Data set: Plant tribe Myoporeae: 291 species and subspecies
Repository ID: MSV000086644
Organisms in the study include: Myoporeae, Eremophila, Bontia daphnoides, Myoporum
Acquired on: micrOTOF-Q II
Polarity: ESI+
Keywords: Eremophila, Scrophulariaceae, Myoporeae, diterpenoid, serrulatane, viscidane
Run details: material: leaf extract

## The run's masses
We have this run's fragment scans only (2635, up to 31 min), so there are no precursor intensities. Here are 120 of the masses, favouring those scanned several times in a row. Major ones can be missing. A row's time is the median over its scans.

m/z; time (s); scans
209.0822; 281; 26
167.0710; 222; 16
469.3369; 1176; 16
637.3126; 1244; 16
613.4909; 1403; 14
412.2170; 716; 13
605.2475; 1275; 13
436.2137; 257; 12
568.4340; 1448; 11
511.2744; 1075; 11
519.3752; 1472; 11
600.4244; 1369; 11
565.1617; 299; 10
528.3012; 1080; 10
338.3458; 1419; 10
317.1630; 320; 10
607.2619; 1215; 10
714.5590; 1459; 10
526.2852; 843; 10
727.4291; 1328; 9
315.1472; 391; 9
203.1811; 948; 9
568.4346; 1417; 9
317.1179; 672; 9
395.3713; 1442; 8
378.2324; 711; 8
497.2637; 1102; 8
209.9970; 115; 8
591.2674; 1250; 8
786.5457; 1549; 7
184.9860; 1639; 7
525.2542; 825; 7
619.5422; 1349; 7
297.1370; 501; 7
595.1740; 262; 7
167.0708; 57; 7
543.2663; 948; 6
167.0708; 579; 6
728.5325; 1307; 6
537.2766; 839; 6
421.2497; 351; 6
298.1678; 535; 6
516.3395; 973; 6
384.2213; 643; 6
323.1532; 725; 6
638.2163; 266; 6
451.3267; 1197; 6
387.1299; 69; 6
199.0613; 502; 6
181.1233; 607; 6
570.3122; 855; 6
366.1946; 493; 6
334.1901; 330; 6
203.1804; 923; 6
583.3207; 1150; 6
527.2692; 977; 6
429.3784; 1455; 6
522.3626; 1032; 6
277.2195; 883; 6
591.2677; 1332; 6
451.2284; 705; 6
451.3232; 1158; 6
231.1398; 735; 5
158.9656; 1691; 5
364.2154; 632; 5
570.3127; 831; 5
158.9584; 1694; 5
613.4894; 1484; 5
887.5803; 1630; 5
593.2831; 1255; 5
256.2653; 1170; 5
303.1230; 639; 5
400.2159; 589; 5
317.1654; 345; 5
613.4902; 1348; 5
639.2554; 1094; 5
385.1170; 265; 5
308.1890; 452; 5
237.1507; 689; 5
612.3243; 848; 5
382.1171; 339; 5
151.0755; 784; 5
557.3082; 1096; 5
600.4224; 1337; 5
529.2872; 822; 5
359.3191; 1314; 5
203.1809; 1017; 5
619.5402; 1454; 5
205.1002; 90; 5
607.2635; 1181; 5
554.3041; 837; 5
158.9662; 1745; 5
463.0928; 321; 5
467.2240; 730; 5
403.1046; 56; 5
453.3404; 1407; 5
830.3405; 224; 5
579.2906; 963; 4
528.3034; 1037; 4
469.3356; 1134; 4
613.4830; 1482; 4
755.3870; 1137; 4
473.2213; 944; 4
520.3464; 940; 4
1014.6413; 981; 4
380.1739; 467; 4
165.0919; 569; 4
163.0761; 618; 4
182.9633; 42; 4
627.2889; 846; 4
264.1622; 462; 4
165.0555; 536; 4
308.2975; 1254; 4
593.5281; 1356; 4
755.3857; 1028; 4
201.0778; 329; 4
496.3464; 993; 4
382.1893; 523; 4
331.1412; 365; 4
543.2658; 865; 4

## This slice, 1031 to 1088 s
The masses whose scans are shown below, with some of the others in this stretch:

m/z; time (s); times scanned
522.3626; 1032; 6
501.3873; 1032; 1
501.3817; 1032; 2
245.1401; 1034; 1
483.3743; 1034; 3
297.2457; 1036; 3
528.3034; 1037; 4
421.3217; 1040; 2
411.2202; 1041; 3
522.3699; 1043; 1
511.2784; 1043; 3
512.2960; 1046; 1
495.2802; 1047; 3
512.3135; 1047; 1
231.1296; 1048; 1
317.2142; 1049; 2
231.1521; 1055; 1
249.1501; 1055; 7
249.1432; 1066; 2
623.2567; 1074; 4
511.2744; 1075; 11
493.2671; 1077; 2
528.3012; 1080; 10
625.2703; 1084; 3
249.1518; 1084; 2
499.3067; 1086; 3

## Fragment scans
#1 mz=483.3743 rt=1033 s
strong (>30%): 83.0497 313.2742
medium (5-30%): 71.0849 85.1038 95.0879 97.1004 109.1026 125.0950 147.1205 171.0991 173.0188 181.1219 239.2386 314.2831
Tentative composition C28H51O6+. This ion alone may not settle the call.
Assigned peaks:
  71.0849: C5H11+
  83.0497: C5H7O+
  97.1004: C7H13+
  125.0950: C8H13O+
  181.1219: C11H17O2+
  239.2386: C16H31O+
  313.2742: C19H37O3+ (C9H14O3 lost)

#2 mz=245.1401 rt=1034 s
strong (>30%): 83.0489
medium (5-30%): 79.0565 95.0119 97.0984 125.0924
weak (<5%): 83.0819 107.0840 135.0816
Tentative composition C12H21O5+.
Assigned peaks:
  83.0489: C5H7O+ (C7H14O4 lost)
  95.0119: C5H3O2+
  107.0840: C8H11+ (C4H10O5 lost)
  135.0816: C9H11O+

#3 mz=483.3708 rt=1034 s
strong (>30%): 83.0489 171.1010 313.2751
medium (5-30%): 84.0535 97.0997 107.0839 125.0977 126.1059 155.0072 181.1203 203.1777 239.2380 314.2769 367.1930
Tentative composition C28H51O6+.
Assigned peaks:
  83.0489: C5H7O+
  97.0997: C7H13+
  107.0839: C8H11+
  171.1010: C9H15O3+
  181.1203: C11H17O2+
  203.1777: C15H23+
  239.2380: C16H31O+
  313.2751: C19H37O3+ (C9H14O3 lost)

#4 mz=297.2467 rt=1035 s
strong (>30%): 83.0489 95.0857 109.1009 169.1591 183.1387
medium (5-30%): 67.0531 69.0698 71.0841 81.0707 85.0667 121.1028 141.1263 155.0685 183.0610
Tentative composition C18H33O3+.
Assigned peaks:
  67.0531: C5H7+
  69.0698: C5H9+
  71.0841: C5H11+
  81.0707: C6H9+
  83.0489: C5H7O+
  95.0857: C7H11+
  109.1009: C8H13+ (C10H20O3 lost)
  141.1263: C9H17O+ (C9H16O2 lost)
  155.0685: C8H11O3+ (C10H22 lost)
  169.1591: C11H21O+ (C7H12O2 lost)
  183.1387: C11H19O2+ (C7H14O lost)

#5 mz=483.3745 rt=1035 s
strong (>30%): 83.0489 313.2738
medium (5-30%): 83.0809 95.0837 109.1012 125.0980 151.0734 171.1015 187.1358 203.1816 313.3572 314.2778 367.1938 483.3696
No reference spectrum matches. No formula scored well. Fragments with one fitting formula: 109.1012 C8H13+.

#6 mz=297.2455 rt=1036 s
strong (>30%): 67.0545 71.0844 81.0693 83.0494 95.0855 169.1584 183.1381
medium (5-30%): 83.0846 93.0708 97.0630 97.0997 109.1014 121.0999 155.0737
Tentative composition C18H33O3+. Class: Fatty Acyls.
Assigned peaks:
  67.0545: C5H7+
  71.0844: C5H11+
  81.0693: C6H9+
  83.0494: C5H7O+
  83.0846: C6H11+
  93.0708: C7H9+
  95.0855: C7H11+
  97.0630: C6H9O+
  97.0997: C7H13+
  109.1014: C8H13+ (C10H20O3 lost)
  121.0999: C9H13+ (C9H20O3 lost)
  169.1584: C11H21O+ (C7H12O2 lost)
  183.1381: C11H19O2+ (C7H14O lost)

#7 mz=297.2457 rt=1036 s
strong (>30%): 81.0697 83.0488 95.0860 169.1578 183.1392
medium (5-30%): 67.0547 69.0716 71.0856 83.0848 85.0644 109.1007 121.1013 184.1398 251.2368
Tentative composition C18H33O3+.
Assigned peaks:
  67.0547: C5H7+
  71.0856: C5H11+
  81.0697: C6H9+
  83.0488: C5H7O+
  83.0848: C6H11+
  85.0644: C5H9O+
  95.0860: C7H11+
  109.1007: C8H13+ (C10H20O3 lost)
  121.1013: C9H13+ (C9H20O3 lost)
  169.1578: C11H21O+ (C7H12O2 lost)
  183.1392: C11H19O2+ (C7H14O lost)
  251.2368: C17H31O+ (CH2O2 lost)

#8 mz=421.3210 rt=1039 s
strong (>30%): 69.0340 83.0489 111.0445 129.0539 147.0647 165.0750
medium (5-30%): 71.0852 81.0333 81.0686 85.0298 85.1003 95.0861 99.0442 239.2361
Likely formula C22H44O7 ([M+H]+, ion C22H45O7+). Class: Fatty Acyls.
Structure candidates for C22H44O7 [M+H]+, most likely first:
  2,3,4,5,6-pentahydroxyhexyl hexadecanoate, CCCCCCCCCCCCCCCC(=O)OCC(O)C(O)C(O)C(O)CO, p=19%
  CCCCCCCCCCCCCCCC(=O)OC(C(O)CO)C(O)C(O)CO, p=11%
  not listed, p=70%
Assigned peaks:
  69.0340: C4H5O+
  71.0852: C5H11+
  81.0333: C5H5O+
  81.0686: C6H9+
  83.0489: C5H7O+
  85.1003: C6H13+
  95.0861: C7H11+
  99.0442: C5H7O2+
  111.0445: C6H7O2+
  129.0539: C6H9O3+
  147.0647: C6H11O4+
  165.0750: C6H13O5+
  239.2361: C16H31O+ (C6H14O6 lost)

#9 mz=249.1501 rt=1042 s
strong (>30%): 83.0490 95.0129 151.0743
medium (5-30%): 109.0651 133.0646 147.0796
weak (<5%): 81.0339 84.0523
Likely formula C15H20O3 ([M+H]+, ion C15H21O3+).
Structure candidates for C15H20O3 [M+H]+, most likely first:
  Dehydrongaione, CC(C)=CC(=O)CC1(C)CCC(c2ccoc2)O1, p=24%
  1-(furan-3-yl)-4,8-dimethylnon-7-ene-1,6-dione, CC(C)=CC(=O)CC(C)CCC(=O)c1ccoc1, p=8%
  CC(C)=CC(=O)C1C(C)CCC1(O)c1ccoc1, p=7%
  not listed, p=61%
Assigned peaks:
  81.0339: C5H5O+ (C10H16O2 lost)
  83.0490: C5H7O+ (C10H14O2 lost)
  95.0129: C5H3O2+ (C10H18O lost)
  109.0651: C7H9O+ (C8H12O2 lost)
  133.0646: C9H9O+ (C6H12O2 lost)
  147.0796: C10H11O+ (C5H10O2 lost)
  151.0743: C9H11O2+ (C6H10O lost)

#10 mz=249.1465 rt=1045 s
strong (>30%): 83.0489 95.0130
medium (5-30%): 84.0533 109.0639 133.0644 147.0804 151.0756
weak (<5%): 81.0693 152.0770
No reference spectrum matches. Tentative formulas, best first: C10H21N2O5+, score 0.19. Fragments with one fitting formula: 95.0130 C5H3O2+.

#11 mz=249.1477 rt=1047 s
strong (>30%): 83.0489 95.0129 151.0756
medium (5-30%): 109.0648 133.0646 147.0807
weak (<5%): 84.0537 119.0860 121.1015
Likely formula C15H20O3 ([M+H]+, ion C15H21O3+).
Structure candidates for C15H20O3 [M+H]+, most likely first:
  Dehydrongaione, CC(C)=CC(=O)CC1(C)CCC(c2ccoc2)O1, p=24%
  1-(furan-3-yl)-4,8-dimethylnon-7-ene-1,6-dione, CC(C)=CC(=O)CC(C)CCC(=O)c1ccoc1, p=8%
  CC(C)=CC(=O)C1C(C)CCC1(O)c1ccoc1, p=7%
  not listed, p=61%
Assigned peaks:
  83.0489: C5H7O+ (C10H14O2 lost)
  95.0129: C5H3O2+ (C10H18O lost)
  109.0648: C7H9O+ (C8H12O2 lost)
  119.0860: C9H11+ (C6H10O3 lost)
  121.1015: C9H13+ (C6H8O3 lost)
  133.0646: C9H9O+ (C6H12O2 lost)
  147.0807: C10H11O+ (C5H10O2 lost)
  151.0756: C9H11O2+ (C6H10O lost)

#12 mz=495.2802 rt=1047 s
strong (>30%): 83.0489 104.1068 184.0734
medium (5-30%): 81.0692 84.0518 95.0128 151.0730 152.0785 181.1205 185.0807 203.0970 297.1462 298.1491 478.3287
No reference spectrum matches. No formula scored well. Fragments with one fitting formula: 104.1068 C5H14NO+, 95.0128 C5H3O2+.

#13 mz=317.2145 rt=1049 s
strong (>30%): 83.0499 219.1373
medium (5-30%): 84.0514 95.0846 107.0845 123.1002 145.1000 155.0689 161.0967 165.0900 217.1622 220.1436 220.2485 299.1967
Tentative composition C20H29O3+.
Assigned peaks:
  83.0499: C5H7O+
  95.0846: C7H11+
  107.0845: C8H11+
  145.1000: C11H13+ (C9H16O3 lost)
  155.0689: C8H11O3+ (C12H18 lost)
  161.0967: C11H13O+ (C9H16O2 lost)
  165.0900: C10H13O2+ (C10H16O lost)
  219.1373: C14H19O2+ (C6H10O lost)

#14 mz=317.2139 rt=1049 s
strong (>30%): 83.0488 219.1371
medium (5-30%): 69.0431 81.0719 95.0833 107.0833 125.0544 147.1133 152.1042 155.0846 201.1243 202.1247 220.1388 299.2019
The ion is C20H29O3+.
Assigned peaks:
  83.0488: C5H7O+
  155.0846: C12H11+ (C8H18O3 lost)
  219.1371: C14H19O2+ (C6H10O lost)
  299.2019: C20H27O2+ (H2O lost)

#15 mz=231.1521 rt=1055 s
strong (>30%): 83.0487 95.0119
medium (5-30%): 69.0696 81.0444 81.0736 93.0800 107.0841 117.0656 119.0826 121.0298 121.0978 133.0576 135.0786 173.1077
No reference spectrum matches. Tentative formulas, best first: C12H24O2P+, score 0.11. Fragments with one fitting formula: 69.0696 C5H9+.

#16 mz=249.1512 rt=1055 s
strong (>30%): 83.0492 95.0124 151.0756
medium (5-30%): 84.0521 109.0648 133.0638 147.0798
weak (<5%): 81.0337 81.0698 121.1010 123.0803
Likely formula C15H20O3 ([M+H]+, ion C15H21O3+).
Structure candidates for C15H20O3 [M+H]+, most likely first:
  Dehydrongaione, CC(C)=CC(=O)CC1(C)CCC(c2ccoc2)O1, p=15%
  1-(furan-3-yl)-4,8-dimethylnon-7-ene-1,6-dione, CC(C)=CC(=O)CC(C)CCC(=O)c1ccoc1, p=15%
  CC(C)=CC(=O)C1C(C)CCC1(O)c1ccoc1, p=5%
  not listed, p=65%
Assigned peaks:
  81.0337: C5H5O+ (C10H16O2 lost)
  81.0698: C6H9+ (C9H12O3 lost)
  83.0492: C5H7O+ (C10H14O2 lost)
  95.0124: C5H3O2+ (C10H18O lost)
  109.0648: C7H9O+ (C8H12O2 lost)
  121.1010: C9H13+ (C6H8O3 lost)
  123.0803: C8H11O+ (C7H10O2 lost)
  133.0638: C9H9O+ (C6H12O2 lost)
  147.0798: C10H11O+ (C5H10O2 lost)
  151.0756: C9H11O2+ (C6H10O lost)

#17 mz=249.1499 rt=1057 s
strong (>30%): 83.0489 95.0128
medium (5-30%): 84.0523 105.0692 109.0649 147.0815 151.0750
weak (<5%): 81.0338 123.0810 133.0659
Likely formula C15H20O3 ([M+H]+, ion C15H21O3+).
Structure candidates for C15H20O3 [M+H]+, most likely first:
  Dehydrongaione, CC(C)=CC(=O)CC1(C)CCC(c2ccoc2)O1, p=24%
  1-(furan-3-yl)-4,8-dimethylnon-7-ene-1,6-dione, CC(C)=CC(=O)CC(C)CCC(=O)c1ccoc1, p=8%
  CC(C)=CC(=O)C1C(C)CCC1(O)c1ccoc1, p=7%
  not listed, p=61%
Assigned peaks:
  81.0338: C5H5O+ (C10H16O2 lost)
  83.0489: C5H7O+ (C10H14O2 lost)
  95.0128: C5H3O2+ (C10H18O lost)
  105.0692: C8H9+ (C7H12O3 lost)
  109.0649: C7H9O+ (C8H12O2 lost)
  123.0810: C8H11O+ (C7H10O2 lost)
  133.0659: C9H9O+ (C6H12O2 lost)
  147.0815: C10H11O+ (C5H10O2 lost)
  151.0750: C9H11O2+ (C6H10O lost)

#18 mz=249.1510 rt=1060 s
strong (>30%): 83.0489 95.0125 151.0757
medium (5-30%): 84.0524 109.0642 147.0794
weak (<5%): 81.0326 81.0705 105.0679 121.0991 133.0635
Likely formula C15H20O3 ([M+H]+, ion C15H21O3+).
Structure candidates for C15H20O3 [M+H]+, most likely first:
  Dehydrongaione, CC(C)=CC(=O)CC1(C)CCC(c2ccoc2)O1, p=24%
  1-(furan-3-yl)-4,8-dimethylnon-7-ene-1,6-dione, CC(C)=CC(=O)CC(C)CCC(=O)c1ccoc1, p=8%
  CC(C)=CC(=O)C1C(C)CCC1(O)c1ccoc1, p=7%
  not listed, p=61%
Assigned peaks:
  81.0326: C5H5O+ (C10H16O2 lost)
  81.0705: C6H9+ (C9H12O3 lost)
  83.0489: C5H7O+ (C10H14O2 lost)
  95.0125: C5H3O2+ (C10H18O lost)
  109.0642: C7H9O+ (C8H12O2 lost)
  133.0635: C9H9O+ (C6H12O2 lost)
  147.0794: C10H11O+ (C5H10O2 lost)
  151.0757: C9H11O2+ (C6H10O lost)

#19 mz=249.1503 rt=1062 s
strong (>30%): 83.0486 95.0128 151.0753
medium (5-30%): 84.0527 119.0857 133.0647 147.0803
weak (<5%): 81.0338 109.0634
Likely formula C15H20O3 ([M+H]+, ion C15H21O3+).
Structure candidates for C15H20O3 [M+H]+, most likely first:
  Dehydrongaione, CC(C)=CC(=O)CC1(C)CCC(c2ccoc2)O1, p=24%
  1-(furan-3-yl)-4,8-dimethylnon-7-ene-1,6-dione, CC(C)=CC(=O)CC(C)CCC(=O)c1ccoc1, p=8%
  CC(C)=CC(=O)C1C(C)CCC1(O)c1ccoc1, p=7%
  not listed, p=61%
Assigned peaks:
  81.0338: C5H5O+ (C10H16O2 lost)
  83.0486: C5H7O+ (C10H14O2 lost)
  95.0128: C5H3O2+ (C10H18O lost)
  109.0634: C7H9O+ (C8H12O2 lost)
  119.0857: C9H11+ (C6H10O3 lost)
  133.0647: C9H9O+ (C6H12O2 lost)
  147.0803: C10H11O+ (C5H10O2 lost)
  151.0753: C9H11O2+ (C6H10O lost)

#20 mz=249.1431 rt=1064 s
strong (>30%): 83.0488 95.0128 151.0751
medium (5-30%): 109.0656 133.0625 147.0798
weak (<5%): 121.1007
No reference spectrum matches. No formula scored well.

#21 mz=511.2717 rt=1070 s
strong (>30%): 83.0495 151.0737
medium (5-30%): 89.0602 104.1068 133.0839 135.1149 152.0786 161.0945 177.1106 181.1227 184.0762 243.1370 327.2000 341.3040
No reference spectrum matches. No formula scored well. Fragments with one fitting formula: 104.1068 C5H14NO+, 89.0602 C4H9O2+.

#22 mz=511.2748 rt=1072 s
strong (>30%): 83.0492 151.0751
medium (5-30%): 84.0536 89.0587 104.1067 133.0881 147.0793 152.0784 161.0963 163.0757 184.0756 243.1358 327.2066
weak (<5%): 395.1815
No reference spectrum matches. No formula scored well. Fragments with one fitting formula: 104.1067 C5H14NO+, 89.0587 C4H9O2+.

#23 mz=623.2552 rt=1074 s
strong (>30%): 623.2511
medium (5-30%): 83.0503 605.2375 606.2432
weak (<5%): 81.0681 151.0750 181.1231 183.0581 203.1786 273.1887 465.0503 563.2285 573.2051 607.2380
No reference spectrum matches. No formula scored well. Mass differences fit H2O to 605.2375, C2H4O2 to 563.2285. Fragments with one fitting formula: 83.0503 C5H7O+.

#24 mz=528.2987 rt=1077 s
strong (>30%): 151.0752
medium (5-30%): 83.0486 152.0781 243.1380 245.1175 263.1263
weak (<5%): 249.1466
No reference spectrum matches. Tentative formulas, best first: C30H42NO7+, score 0.38.

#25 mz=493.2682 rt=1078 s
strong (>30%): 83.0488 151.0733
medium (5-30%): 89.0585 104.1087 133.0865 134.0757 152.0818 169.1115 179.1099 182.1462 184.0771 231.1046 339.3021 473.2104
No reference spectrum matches. No formula scored well. Fragments with one fitting formula: 89.0585 C4H9O2+.

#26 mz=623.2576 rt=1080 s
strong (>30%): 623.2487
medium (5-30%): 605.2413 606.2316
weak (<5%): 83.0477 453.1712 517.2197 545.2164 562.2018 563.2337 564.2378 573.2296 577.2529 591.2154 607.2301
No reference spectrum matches. Tentative formulas, best first: C28H39N4O12+, score 0.22; C31H40N2NaO10+, score 0.10. Mass differences fit H2O to 605.2413, C2H4O2 to 563.2337.

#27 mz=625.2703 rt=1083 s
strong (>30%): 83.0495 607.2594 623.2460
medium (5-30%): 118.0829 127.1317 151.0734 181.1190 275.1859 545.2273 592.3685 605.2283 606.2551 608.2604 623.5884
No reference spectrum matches. Tentative formulas, best first: C35H37N4O7+, score 0.12; C34H42ClN2O7+, score 0.08.

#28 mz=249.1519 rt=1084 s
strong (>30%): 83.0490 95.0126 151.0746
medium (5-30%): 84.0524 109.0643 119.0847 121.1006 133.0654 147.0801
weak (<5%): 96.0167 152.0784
Likely formula C15H20O3 ([M+H]+, ion C15H21O3+).
Structure candidates for C15H20O3 [M+H]+, most likely first:
  Dehydrongaione, CC(C)=CC(=O)CC1(C)CCC(c2ccoc2)O1, p=15%
  1-(furan-3-yl)-4,8-dimethylnon-7-ene-1,6-dione, CC(C)=CC(=O)CC(C)CCC(=O)c1ccoc1, p=15%
  CC(C)=CC(=O)C1C(C)CCC1(O)c1ccoc1, p=5%
  not listed, p=65%
Assigned peaks:
  83.0490: C5H7O+ (C10H14O2 lost)
  95.0126: C5H3O2+ (C10H18O lost)
  109.0643: C7H9O+ (C8H12O2 lost)
  119.0847: C9H11+ (C6H10O3 lost)
  121.1006: C9H13+ (C6H8O3 lost)
  133.0654: C9H9O+ (C6H12O2 lost)
  147.0801: C10H11O+ (C5H10O2 lost)
  151.0746: C9H11O2+ (C6H10O lost)

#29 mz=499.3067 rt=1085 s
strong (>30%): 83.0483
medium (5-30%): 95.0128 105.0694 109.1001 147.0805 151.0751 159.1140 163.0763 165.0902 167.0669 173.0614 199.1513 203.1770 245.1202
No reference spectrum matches. No formula scored well. Fragments with one fitting formula: 95.0128 C5H3O2+.

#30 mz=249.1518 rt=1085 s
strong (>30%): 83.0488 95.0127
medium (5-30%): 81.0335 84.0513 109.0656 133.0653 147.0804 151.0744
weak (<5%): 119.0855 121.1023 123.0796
Likely formula C15H20O3 ([M+H]+, ion C15H21O3+).
Structure candidates for C15H20O3 [M+H]+, most likely first:
  Dehydrongaione, CC(C)=CC(=O)CC1(C)CCC(c2ccoc2)O1, p=15%
  1-(furan-3-yl)-4,8-dimethylnon-7-ene-1,6-dione, CC(C)=CC(=O)CC(C)CCC(=O)c1ccoc1, p=15%
  CC(C)=CC(=O)C1C(C)CCC1(O)c1ccoc1, p=5%
  not listed, p=65%
Assigned peaks:
  81.0335: C5H5O+ (C10H16O2 lost)
  83.0488: C5H7O+ (C10H14O2 lost)
  95.0127: C5H3O2+ (C10H18O lost)
  109.0656: C7H9O+ (C8H12O2 lost)
  119.0855: C9H11+ (C6H10O3 lost)
  121.1023: C9H13+ (C6H8O3 lost)
  123.0796: C8H11O+ (C7H10O2 lost)
  133.0653: C9H9O+ (C6H12O2 lost)
  147.0804: C10H11O+ (C5H10O2 lost)
  151.0744: C9H11O2+ (C6H10O lost)

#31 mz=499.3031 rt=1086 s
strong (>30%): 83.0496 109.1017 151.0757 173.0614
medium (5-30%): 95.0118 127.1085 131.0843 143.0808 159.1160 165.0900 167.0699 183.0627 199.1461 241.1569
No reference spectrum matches. No formula scored well. Fragments with one fitting formula: 109.1017 C8H13+.

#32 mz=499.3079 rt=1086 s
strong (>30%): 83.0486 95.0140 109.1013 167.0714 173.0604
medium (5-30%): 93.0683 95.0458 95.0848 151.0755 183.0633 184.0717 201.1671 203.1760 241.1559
Tentative composition C30H43O6+.
Assigned peaks:
  83.0486: C5H7O+
  93.0683: C7H9+
  95.0140: C5H3O2+
  95.0848: C7H11+
  109.1013: C8H13+
  151.0755: C9H11O2+
  167.0714: C9H11O3+
  173.0604: C11H9O2+
  183.0633: C9H11O4+
  241.1559: C17H21O+

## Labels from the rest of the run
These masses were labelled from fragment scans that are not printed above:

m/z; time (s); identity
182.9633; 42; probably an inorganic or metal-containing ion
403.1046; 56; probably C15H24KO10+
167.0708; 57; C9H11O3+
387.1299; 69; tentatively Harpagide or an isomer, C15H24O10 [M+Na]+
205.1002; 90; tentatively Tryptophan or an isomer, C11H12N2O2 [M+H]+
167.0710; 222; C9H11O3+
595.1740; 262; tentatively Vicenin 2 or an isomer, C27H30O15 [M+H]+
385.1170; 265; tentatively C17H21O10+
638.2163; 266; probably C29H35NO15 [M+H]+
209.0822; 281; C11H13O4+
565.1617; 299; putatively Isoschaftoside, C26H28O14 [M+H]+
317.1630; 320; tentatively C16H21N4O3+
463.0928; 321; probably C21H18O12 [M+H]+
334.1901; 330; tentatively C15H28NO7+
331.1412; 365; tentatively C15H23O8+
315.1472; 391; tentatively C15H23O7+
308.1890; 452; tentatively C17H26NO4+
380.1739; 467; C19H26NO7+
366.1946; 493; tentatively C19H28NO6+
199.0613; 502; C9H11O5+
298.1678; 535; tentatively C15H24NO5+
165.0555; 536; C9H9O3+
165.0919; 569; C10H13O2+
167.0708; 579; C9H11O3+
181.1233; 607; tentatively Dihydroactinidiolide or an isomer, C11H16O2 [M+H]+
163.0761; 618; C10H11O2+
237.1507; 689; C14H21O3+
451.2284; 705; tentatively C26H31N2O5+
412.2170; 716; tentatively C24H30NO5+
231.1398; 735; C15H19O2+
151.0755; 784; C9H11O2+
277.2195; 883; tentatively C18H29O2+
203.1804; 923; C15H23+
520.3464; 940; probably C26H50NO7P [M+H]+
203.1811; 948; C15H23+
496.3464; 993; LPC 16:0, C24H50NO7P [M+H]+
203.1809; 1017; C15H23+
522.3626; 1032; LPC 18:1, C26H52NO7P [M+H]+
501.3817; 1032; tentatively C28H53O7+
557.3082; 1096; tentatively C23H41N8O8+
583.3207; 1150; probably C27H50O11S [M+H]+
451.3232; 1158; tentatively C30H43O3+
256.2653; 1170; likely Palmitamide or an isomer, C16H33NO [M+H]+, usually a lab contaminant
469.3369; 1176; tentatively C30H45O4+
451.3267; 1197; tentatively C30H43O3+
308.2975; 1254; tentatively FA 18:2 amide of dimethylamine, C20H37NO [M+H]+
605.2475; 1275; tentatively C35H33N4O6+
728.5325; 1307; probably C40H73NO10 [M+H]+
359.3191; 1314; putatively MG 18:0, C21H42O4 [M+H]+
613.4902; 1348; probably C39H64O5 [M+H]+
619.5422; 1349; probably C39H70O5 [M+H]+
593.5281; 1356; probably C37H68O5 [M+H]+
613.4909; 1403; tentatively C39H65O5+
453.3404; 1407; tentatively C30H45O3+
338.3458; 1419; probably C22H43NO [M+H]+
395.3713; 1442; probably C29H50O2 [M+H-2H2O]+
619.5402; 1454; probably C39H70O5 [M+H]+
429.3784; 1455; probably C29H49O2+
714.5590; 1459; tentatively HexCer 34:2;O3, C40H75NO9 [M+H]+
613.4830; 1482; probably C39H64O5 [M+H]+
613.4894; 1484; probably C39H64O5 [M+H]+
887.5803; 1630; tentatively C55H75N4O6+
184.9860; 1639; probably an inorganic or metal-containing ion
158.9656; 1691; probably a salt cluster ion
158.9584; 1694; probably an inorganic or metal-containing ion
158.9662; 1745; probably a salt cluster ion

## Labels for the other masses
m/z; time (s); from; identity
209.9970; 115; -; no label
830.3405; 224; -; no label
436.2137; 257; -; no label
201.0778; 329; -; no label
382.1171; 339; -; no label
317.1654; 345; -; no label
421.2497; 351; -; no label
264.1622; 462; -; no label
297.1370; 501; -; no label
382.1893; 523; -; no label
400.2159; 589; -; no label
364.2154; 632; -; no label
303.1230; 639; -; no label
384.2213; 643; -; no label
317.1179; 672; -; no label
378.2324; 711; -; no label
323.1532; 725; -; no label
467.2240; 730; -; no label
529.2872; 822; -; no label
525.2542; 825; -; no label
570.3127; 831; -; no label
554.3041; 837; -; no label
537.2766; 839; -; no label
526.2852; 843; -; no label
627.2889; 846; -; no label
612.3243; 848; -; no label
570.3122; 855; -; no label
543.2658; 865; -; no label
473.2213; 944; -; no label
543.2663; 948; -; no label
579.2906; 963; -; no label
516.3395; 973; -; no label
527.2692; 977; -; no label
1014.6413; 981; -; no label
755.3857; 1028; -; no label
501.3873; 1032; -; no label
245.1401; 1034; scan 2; tentatively C12H21O5+
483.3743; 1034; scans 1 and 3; tentatively C28H51O6+
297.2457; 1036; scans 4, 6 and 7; tentatively C18H33O3+
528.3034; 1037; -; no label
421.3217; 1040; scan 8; probably C22H44O7 [M+H]+
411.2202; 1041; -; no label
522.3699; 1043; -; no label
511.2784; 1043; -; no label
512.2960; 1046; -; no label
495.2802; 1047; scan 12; no label
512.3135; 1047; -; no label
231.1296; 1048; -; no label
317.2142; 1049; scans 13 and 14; tentatively C20H29O3+
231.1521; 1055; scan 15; no label
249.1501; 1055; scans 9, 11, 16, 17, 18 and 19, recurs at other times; probably C15H20O3 [M+H]+ (perhaps background, or a peak's tail)
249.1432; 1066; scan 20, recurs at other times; no label (perhaps background, or a peak's tail)
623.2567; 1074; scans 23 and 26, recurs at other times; no label (perhaps background, or a peak's tail)
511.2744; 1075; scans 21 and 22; no label
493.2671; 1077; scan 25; no label
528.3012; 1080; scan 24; no label
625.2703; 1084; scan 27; no label
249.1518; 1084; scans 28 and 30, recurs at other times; probably C15H20O3 [M+H]+ (perhaps background, or a peak's tail)
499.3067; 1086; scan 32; tentatively C30H43O6+
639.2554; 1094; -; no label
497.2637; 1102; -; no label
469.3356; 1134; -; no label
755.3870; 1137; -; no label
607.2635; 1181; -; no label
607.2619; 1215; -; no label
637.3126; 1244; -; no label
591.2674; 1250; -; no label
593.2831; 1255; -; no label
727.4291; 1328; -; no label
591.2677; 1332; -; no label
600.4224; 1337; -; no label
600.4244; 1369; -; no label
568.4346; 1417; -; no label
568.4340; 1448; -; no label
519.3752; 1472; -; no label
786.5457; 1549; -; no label